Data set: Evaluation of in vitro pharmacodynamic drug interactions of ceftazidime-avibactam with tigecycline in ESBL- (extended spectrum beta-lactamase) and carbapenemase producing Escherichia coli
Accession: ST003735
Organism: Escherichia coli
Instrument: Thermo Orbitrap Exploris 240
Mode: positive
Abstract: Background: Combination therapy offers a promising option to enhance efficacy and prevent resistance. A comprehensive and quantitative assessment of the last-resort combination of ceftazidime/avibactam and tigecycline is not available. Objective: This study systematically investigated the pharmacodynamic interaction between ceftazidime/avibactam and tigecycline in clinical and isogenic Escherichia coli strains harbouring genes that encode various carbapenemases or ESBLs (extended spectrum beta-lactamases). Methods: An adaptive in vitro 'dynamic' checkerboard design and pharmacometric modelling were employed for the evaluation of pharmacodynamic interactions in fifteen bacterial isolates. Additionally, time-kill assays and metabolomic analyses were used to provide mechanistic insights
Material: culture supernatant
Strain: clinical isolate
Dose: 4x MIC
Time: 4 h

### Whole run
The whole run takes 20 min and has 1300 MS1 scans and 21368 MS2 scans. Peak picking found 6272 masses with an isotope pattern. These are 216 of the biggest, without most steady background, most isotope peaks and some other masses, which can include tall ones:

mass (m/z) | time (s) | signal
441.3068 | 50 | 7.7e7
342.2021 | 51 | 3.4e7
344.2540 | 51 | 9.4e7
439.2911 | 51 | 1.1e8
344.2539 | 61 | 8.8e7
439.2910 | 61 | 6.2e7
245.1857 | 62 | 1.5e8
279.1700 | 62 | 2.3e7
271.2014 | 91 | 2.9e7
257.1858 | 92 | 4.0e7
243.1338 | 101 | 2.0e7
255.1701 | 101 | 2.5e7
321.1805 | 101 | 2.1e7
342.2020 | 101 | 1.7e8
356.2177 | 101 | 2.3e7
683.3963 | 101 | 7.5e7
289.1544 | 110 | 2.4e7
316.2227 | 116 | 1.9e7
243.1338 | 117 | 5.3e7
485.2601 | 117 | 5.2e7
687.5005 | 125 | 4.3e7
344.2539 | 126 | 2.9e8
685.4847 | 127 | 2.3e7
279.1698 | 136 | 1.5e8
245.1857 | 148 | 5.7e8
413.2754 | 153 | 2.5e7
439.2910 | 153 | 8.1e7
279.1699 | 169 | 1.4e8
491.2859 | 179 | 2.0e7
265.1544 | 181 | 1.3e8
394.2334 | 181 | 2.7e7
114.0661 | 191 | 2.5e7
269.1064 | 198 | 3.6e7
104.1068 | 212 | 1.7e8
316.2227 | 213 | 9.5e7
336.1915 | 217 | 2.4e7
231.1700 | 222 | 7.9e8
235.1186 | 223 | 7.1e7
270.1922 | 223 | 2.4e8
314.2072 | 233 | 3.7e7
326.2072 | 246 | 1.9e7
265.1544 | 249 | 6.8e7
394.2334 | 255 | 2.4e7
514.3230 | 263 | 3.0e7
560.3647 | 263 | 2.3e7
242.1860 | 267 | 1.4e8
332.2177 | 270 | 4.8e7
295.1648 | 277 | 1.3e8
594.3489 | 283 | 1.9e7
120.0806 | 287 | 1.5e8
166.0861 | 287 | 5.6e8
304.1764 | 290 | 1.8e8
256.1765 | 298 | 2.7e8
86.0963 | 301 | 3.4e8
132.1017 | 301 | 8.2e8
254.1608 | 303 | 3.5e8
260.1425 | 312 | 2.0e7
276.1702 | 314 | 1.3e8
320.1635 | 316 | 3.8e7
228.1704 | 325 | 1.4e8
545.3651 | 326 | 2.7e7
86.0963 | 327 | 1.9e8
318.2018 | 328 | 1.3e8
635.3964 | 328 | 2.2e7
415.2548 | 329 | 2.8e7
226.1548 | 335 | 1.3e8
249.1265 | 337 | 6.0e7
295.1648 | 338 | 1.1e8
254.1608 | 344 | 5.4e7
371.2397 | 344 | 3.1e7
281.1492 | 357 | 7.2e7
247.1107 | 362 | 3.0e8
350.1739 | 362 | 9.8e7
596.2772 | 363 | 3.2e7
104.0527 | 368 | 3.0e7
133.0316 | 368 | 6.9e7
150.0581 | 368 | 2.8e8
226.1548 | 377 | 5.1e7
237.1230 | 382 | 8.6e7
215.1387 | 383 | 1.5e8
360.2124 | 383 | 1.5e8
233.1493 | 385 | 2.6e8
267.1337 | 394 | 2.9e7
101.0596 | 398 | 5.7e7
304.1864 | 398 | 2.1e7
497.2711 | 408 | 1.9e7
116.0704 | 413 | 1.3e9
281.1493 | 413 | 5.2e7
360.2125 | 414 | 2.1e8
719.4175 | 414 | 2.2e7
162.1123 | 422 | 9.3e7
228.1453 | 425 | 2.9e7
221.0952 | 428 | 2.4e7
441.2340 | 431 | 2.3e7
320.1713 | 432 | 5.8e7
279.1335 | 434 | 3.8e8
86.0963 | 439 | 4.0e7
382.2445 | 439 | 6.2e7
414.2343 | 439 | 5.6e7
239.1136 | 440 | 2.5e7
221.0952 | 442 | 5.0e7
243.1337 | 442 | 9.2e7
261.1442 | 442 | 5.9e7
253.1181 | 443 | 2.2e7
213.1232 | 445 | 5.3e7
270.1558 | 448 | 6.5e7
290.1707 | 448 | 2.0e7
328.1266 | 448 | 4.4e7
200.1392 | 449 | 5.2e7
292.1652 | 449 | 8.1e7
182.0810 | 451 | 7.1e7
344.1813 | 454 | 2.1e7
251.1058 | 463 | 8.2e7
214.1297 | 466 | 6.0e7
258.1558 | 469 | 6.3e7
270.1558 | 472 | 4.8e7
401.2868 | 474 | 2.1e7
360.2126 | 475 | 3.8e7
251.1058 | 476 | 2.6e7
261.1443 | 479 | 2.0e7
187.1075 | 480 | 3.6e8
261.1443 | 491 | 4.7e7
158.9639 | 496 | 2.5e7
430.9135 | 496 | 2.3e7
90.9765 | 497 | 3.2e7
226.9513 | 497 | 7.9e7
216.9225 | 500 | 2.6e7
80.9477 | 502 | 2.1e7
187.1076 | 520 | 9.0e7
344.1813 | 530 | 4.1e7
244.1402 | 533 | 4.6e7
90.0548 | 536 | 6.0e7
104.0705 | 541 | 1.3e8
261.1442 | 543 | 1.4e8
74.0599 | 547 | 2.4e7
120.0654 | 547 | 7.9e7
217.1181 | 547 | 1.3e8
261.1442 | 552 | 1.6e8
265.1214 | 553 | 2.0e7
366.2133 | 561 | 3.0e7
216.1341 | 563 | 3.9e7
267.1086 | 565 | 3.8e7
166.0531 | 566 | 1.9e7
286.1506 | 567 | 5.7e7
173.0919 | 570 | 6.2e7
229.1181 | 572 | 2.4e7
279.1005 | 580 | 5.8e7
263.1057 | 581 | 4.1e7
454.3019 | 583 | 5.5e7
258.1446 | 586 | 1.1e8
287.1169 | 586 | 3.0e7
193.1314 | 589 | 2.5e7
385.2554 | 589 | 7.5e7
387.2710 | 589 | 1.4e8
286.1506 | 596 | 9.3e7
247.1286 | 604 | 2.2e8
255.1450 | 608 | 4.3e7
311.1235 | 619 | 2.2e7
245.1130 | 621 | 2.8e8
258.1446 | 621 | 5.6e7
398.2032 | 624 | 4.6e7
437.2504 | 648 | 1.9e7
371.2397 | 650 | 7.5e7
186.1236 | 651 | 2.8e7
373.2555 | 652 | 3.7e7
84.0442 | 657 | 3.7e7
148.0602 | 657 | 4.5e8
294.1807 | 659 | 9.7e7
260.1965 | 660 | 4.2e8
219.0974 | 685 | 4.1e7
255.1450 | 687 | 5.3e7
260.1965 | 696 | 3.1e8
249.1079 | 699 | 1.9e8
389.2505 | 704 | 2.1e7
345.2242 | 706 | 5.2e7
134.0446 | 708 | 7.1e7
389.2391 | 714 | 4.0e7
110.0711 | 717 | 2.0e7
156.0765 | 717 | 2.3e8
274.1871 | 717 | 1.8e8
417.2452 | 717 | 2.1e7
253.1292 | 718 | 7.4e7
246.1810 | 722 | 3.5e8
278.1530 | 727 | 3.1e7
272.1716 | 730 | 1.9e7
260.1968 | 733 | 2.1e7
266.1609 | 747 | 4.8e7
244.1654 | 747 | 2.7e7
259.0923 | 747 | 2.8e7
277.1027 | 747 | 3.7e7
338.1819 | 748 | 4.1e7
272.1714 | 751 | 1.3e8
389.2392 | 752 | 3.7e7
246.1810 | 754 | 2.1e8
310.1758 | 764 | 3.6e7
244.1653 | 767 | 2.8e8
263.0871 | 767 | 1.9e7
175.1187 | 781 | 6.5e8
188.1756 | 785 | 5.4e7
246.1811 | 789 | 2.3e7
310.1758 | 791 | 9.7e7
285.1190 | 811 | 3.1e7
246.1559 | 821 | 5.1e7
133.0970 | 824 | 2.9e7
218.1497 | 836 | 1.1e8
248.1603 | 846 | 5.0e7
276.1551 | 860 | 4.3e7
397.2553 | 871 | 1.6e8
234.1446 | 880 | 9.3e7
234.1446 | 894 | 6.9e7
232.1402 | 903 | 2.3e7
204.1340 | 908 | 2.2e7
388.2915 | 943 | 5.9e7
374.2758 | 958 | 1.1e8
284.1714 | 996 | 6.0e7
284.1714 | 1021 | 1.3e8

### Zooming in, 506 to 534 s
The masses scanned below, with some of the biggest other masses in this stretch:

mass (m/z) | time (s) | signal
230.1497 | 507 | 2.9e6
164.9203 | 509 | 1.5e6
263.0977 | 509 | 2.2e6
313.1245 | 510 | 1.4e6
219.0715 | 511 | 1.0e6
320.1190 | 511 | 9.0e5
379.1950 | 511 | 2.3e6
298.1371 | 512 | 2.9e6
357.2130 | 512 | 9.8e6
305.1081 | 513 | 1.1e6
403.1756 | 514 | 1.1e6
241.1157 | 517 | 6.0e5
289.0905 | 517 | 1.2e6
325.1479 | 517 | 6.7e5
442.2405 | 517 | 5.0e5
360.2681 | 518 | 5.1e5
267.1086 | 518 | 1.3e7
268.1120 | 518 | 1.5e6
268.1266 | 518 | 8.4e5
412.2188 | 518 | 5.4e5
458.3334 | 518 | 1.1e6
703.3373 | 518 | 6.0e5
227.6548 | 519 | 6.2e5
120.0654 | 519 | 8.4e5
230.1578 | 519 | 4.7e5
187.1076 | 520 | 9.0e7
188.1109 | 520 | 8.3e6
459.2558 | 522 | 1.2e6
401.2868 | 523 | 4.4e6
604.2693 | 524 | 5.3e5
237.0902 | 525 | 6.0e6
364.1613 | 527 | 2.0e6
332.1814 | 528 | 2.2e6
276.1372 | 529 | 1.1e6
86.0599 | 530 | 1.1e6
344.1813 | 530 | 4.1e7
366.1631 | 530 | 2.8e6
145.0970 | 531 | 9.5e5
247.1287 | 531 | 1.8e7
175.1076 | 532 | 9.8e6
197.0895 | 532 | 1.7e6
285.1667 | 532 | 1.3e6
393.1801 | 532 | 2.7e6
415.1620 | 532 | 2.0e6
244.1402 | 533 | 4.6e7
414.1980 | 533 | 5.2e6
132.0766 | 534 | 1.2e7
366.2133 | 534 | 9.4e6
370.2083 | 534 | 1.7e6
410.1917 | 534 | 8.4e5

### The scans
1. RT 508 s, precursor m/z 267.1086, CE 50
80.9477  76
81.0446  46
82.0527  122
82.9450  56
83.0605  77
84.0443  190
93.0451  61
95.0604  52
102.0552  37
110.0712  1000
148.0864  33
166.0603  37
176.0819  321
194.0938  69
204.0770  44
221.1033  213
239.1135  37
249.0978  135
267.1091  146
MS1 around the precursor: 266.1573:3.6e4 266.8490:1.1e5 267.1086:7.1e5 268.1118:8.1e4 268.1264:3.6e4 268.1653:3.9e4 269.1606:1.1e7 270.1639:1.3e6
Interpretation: Tentatively O=C1CCC(C(=O)NC(Cc2cnc[nH]2)C(=O)O)N1 or a related isomer (C11H14N4O4, [M+H]+). (p = 0.52). Likely class: Carboxylic acids and derivatives.
Annotated peaks:
81.0446 C4H5N2+
83.0605 C4H7N2+
84.0443 C4H6NO+
93.0451 C5H5N2+
95.0604 C5H7N2+
110.0712 C5H8N3+
176.0819 C9H10N3O+
204.0770 C10H10N3O2+
221.1033 C10H13N4O2+
249.0978 C11H13N4O3+
267.1091 C11H15N4O4+ (precursor)
Structure candidates for C11H14N4O4 [M+H]+, most likely first:
O=C1CCC(C(=O)NC(Cc2cnc[nH]2)C(=O)O)N1: 0.36
none of these: 0.64

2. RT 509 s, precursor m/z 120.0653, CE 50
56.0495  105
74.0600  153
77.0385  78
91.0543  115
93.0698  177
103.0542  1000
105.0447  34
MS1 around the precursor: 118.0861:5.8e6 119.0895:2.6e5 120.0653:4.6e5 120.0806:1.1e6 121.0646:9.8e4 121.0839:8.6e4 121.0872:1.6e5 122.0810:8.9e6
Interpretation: The ion is C4H10NO3+. The spectrum may be mixed.

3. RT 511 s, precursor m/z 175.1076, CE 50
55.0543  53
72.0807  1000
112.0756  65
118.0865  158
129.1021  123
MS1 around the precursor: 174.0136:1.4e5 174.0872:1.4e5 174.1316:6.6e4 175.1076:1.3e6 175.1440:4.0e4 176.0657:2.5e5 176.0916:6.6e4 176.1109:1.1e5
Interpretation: [M+H]+ of C7H14N2O3; probably Gly-Val, CC(C)C(NC(=O)CN)C(=O)O or a near isomer. (p = 0.79). Likely class: Carboxylic acids and derivatives.
Annotated peaks:
55.0543 C4H7+
72.0807 C4H10N+
112.0756 C6H10NO+
118.0865 C5H12NO2+
129.1021 C6H13N2O+

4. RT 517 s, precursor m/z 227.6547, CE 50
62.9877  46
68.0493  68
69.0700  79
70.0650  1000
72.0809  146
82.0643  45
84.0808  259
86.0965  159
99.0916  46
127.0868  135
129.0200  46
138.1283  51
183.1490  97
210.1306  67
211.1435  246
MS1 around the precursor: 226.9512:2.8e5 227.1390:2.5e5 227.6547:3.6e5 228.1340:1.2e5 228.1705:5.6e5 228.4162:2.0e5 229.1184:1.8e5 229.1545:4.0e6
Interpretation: Unassigned.

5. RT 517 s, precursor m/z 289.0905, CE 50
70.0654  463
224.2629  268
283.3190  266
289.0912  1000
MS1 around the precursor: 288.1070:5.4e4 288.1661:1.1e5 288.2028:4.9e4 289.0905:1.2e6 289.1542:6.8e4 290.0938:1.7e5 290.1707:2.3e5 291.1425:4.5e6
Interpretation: Elutes with scan 1, and together they fit one molecule, C11H14N4O4, as [M+H]+ there and [M+Na]+ here. The ion is then C11H14N4NaO4+.

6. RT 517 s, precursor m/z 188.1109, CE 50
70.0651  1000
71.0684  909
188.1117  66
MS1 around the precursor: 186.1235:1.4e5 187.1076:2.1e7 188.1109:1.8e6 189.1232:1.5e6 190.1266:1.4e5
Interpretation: Ion C8H15N2O3+, likely [M+H]+ of C8H14N2O3; structure open. (p = 0.81) Likely class: Carboxylic acids and derivatives. The selected precursor is its M+1 isotope peak.

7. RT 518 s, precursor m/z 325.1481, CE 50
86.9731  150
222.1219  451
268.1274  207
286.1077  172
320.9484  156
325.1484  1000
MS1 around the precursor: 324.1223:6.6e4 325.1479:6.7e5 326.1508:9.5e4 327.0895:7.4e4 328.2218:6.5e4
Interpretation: Ion formula probably C12H22N4NaO5+. A better scan would help confirm this. (p = 0.85).
Annotated peaks:
222.1219 C9H17N3NaO2+
268.1274 C10H19N3NaO4+
325.1484 C12H22N4NaO5+ (precursor)
Structure candidates for C12H22N4O5 [M+Na]+, most likely first:
CC(C)CC(NC(=O)CN)C(=O)NCC(=O)NCC(=O)O: 0.20
none of these: 0.80

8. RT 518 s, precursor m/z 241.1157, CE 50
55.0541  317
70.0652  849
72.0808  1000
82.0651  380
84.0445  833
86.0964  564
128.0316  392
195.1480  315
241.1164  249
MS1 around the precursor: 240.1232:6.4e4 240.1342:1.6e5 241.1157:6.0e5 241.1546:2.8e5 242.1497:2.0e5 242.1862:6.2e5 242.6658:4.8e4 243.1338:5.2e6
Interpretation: Ion C9H18N2NaO4+, likely [M+Na]+ of C9H18N2O4; structure open. (p = 0.83). Likely class: Carboxylic acids and derivatives.
Annotated peaks:
55.0541 C4H7+
70.0652 C4H8N+
72.0808 C4H10N+
82.0651 C5H8N+
84.0445 C4H6NO+
86.0964 C5H12N+
128.0316 C3H7NNaO3+
241.1164 C9H18N2NaO4+ (precursor)

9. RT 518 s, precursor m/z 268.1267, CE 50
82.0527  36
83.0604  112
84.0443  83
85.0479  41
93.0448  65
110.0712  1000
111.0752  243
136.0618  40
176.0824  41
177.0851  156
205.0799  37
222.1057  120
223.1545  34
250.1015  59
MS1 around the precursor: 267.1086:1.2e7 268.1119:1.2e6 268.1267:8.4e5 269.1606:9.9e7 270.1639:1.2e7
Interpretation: Elutes with scan 7, which has this ion among its fragments, so it may be a piece broken off in the ion source. From this scan alone: Ion formula probably C10H19N3NaO4+. May be an in-source fragment. (p = 0.85) The spectrum may be mixed.
Annotated peaks:
83.0604 C4H7N2+
84.0443 C4H6NO+
93.0448 C5H5N2+
110.0712 C5H8N3+
176.0824 C9H10N3O+

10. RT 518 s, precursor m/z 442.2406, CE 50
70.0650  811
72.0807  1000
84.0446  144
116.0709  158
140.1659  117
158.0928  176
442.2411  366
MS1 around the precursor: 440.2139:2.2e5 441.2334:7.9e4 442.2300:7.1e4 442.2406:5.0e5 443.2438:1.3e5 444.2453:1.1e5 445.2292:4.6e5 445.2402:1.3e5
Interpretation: Candidate ion formulas, none certain: C26H36NO3S+ 0.86. Top candidate: [M+H]+ of C26H35NO3S. Assuming C26H36NO3S+: assigned product ions: 116.0709 C5H10NO2+, 84.0446 C4H6NO+, 72.0807 C4H10N+, 70.0650 C4H8N+.

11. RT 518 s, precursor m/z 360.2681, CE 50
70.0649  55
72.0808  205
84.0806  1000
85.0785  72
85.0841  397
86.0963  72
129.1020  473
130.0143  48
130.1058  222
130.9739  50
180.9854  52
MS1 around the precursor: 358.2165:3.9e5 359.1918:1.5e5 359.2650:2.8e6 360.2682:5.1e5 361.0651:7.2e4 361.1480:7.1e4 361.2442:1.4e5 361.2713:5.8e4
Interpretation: Ion formula probably C17H35N4O4+. The selected precursor is its M+1 isotope peak. (p = 0.83)

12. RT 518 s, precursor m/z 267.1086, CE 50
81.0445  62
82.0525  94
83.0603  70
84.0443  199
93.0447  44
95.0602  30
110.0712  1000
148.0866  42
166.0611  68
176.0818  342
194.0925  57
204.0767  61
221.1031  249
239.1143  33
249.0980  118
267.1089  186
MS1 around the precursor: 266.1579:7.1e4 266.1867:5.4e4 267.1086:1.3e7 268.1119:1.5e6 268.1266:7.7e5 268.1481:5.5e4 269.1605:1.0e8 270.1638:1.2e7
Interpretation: Tentatively O=C1CCC(C(=O)NC(Cc2cnc[nH]2)C(=O)O)N1 or a related isomer (C11H14N4O4, [M+H]+). (p = 0.52). Likely class: Carboxylic acids and derivatives.
Annotated peaks:
81.0445 C4H5N2+
83.0603 C4H7N2+
84.0443 C4H6NO+
93.0447 C5H5N2+
110.0712 C5H8N3+
148.0866 C8H10N3+
166.0611 C7H8N3O2+
176.0818 C9H10N3O+
194.0925 C9H12N3O2+
204.0767 C10H10N3O2+
221.1031 C10H13N4O2+
249.0980 C11H13N4O3+
267.1089 C11H15N4O4+ (precursor)
Structure candidates for C11H14N4O4 [M+H]+, most likely first:
O=C1CCC(C(=O)NC(Cc2cnc[nH]2)C(=O)O)N1: 0.36
none of these: 0.64

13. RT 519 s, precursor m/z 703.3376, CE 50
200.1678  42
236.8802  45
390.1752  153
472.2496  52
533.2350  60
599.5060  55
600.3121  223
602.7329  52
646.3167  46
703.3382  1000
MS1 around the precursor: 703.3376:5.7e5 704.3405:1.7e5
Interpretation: Ion C30H48N8NaO10+, likely [M+Na]+ of C30H48N8O10; structure open. A better scan would help confirm this. (p = 0.79).
Annotated peaks:
472.2496 C17H35N7NaO7+
646.3167 C28H45N7NaO9+
703.3382 C30H48N8NaO10+ (precursor)

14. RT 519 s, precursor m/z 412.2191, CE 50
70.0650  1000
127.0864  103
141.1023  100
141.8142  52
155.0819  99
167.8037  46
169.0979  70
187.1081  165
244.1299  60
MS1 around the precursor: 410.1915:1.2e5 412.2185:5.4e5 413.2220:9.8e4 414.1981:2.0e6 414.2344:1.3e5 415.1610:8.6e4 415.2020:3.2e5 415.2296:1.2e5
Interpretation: Ion C18H30N5O6+, likely [M+H]+ of C18H29N5O6; structure open. (p = 0.99). Likely class: Polypeptides.
Annotated peaks:
70.0650 C4H8N+
127.0864 C6H11N2O+
141.1023 C7H13N2O+
155.0819 C7H11N2O2+
169.0979 C8H13N2O2+
187.1081 C8H15N2O3+
244.1299 C10H18N3O4+
Structure candidates for C18H29N5O6 [M+H]+, most likely first:
CC(NC(=O)C1CCCN1C(=O)CNC(=O)C(C)NC(=O)C1CCCN1)C(=O)O (in silico): 0.13
CC(N)C(=O)N1CCCC1C(=O)NCC(=O)N1CCCC1C(=O)NC(C)C(=O)O (in silico): 0.03
none of these: 0.84

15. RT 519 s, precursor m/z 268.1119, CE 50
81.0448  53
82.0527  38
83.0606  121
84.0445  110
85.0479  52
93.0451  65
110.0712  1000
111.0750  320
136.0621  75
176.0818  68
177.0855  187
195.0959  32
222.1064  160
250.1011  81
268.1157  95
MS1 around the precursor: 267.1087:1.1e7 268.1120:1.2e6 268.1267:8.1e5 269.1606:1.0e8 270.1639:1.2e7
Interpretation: Tentatively O=C1CCC(C(=O)NC(Cc2cnc[nH]2)C(=O)O)N1 or a related isomer (C11H14N4O4, [M+H]+). (p = 0.57) Likely class: Carboxylic acids and derivatives. The selected precursor is its M+1 isotope peak.

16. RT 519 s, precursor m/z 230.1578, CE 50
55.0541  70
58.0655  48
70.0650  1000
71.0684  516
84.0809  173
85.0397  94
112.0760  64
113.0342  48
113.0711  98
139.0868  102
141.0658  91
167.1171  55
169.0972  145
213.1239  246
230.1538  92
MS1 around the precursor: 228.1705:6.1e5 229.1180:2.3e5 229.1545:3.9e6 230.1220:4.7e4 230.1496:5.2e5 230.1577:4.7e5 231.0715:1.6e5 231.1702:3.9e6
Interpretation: The ion is C11H21N2O3+. The selected precursor is its M+1 isotope peak. (p = 0.92) The spectrum may be mixed.

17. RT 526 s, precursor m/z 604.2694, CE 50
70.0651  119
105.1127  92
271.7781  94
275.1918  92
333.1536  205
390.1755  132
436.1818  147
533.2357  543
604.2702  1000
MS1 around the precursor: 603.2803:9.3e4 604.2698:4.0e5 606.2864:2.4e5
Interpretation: Ion C25H39N7NaO9+, likely [M+Na]+ of C25H39N7O9; structure open. (p = 0.95). Likely class: Polypeptides.
Annotated peaks:
70.0651 C4H8N+
436.1818 C19H26N5O7+
533.2357 C24H33N6O8+
604.2702 C25H39N7NaO9+ (precursor)

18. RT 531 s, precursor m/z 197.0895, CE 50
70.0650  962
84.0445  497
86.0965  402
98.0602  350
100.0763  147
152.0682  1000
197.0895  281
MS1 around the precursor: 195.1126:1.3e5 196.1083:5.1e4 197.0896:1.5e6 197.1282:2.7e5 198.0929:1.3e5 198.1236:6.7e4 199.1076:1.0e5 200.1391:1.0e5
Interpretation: This mass peaks at the same time as that of scan 3, and the two masses fit one molecule, C7H14N2O3, as [M+H]+ there and [M+Na]+ here. So this ion is probably C7H14N2NaO3+.
Annotated peaks:
70.0650 C4H8N+
84.0445 C4H6NO+
86.0965 C5H12N+
98.0602 C5H8NO+
100.0763 C5H10NO+
152.0682 C6H11NNaO2+
197.0895 C7H14N2NaO3+ (precursor)

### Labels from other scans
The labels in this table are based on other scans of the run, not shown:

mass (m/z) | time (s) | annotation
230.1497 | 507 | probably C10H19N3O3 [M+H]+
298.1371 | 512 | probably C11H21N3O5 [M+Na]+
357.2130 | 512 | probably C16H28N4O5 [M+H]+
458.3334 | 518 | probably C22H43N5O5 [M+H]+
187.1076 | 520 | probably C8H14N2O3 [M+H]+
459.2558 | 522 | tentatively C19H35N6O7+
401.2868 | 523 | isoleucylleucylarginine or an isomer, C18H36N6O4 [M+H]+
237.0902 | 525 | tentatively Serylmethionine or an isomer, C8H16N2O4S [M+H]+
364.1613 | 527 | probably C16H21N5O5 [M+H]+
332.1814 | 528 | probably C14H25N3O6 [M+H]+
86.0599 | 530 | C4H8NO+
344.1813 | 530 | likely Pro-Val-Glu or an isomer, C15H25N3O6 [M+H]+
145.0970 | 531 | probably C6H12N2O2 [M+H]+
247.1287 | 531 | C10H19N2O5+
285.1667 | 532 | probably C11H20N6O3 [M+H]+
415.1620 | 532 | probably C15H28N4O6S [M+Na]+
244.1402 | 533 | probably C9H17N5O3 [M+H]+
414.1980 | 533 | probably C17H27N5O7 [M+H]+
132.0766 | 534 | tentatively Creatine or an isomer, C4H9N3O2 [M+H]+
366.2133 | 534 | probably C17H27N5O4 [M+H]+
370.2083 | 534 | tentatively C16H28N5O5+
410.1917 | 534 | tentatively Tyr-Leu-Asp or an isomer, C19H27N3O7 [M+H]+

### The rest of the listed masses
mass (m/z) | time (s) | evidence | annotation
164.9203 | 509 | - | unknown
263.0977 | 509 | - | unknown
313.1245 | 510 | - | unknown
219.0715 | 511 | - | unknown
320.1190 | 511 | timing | probably [M+2Na-H]+ of the molecule that gives 298.1371 (C11H21N3O5)
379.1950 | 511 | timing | probably [M+Na]+ of the molecule that gives 357.2130 (C16H28N4O5)
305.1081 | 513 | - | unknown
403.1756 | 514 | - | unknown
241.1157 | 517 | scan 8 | probably C9H18N2O4 [M+Na]+
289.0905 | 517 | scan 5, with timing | probably [M+Na]+ of the molecule that gives 267.1086 (tentatively O=C1CCC(C(=O)NC(Cc2cnc[nH]2)C(=O)O)N1 or an isomer)
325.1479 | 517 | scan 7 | tentatively C12H22N4NaO5+
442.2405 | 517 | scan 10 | unknown
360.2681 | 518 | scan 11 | perhaps an isotope peak of C17H35N4O4+
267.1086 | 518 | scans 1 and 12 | tentatively O=C1CCC(C(=O)NC(Cc2cnc[nH]2)C(=O)O)N1 or an isomer, C11H14N4O4 [M+H]+
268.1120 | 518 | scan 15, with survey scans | probably an isotope peak of 267.1086
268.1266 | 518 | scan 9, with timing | C10H19N3NaO4+, probably an in-source fragment of the molecule that gives 325.1479 (tentatively C12H22N4NaO5+)
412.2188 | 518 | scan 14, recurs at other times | probably C18H29N5O6 [M+H]+ (perhaps background, or a peak's tail)
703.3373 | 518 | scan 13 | probably C30H48N8O10 [M+Na]+
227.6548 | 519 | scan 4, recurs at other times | unknown (perhaps background, or a peak's tail)
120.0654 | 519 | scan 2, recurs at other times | probably C4H10NO3+ (the spectrum may be mixed) (perhaps background, or a peak's tail)
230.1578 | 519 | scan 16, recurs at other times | perhaps an isotope peak of C11H21N2O3+ (perhaps background, or a peak's tail)
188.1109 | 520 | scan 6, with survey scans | probably an isotope peak of 187.1076
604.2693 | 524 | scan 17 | probably C25H39N7O9 [M+Na]+
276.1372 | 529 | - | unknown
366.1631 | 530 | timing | probably [M+Na]+ of the molecule that gives 344.1813 (likely Pro-Val-Glu or an isomer)
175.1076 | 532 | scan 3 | likely Gly-Val or an isomer, C7H14N2O3 [M+H]+
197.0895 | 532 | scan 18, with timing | probably [M+Na]+ of the molecule that gives 175.1076 (likely Gly-Val or an isomer)
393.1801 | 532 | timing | probably [M+H]+ of the molecule that gives 415.1620 (C15H28N4O6S)

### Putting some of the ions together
- At 512 s, 2 masses probably come from one molecule, C16H28N4O5: 357.2130 [M+H]+ and 379.1950 [M+Na]+.
- At 512 s, 2 masses probably come from one molecule, C11H21N3O5: 298.1371 [M+Na]+ and 320.1190 [M+2Na-H]+.
- At 518 s, 2 masses probably come from one molecule, tentatively O=C1CCC(C(=O)NC(Cc2cnc[nH]2)C(=O)O)N1 or an isomer (C11H14N4O4): 267.1086 [M+H]+ and 289.0905 [M+Na]+.
- At 530 s, 2 masses probably come from one molecule, likely Pro-Val-Glu or an isomer (C15H25N3O6): 344.1813 [M+H]+ and 366.1631 [M+Na]+.
- At 532 s, 2 masses probably come from one molecule, likely Gly-Val or an isomer (C7H14N2O3): 175.1076 [M+H]+ and 197.0895 [M+Na]+.
- At 532 s, 2 masses probably come from one molecule, C15H28N4O6S: 415.1620 [M+Na]+ and 393.1801 [M+H]+.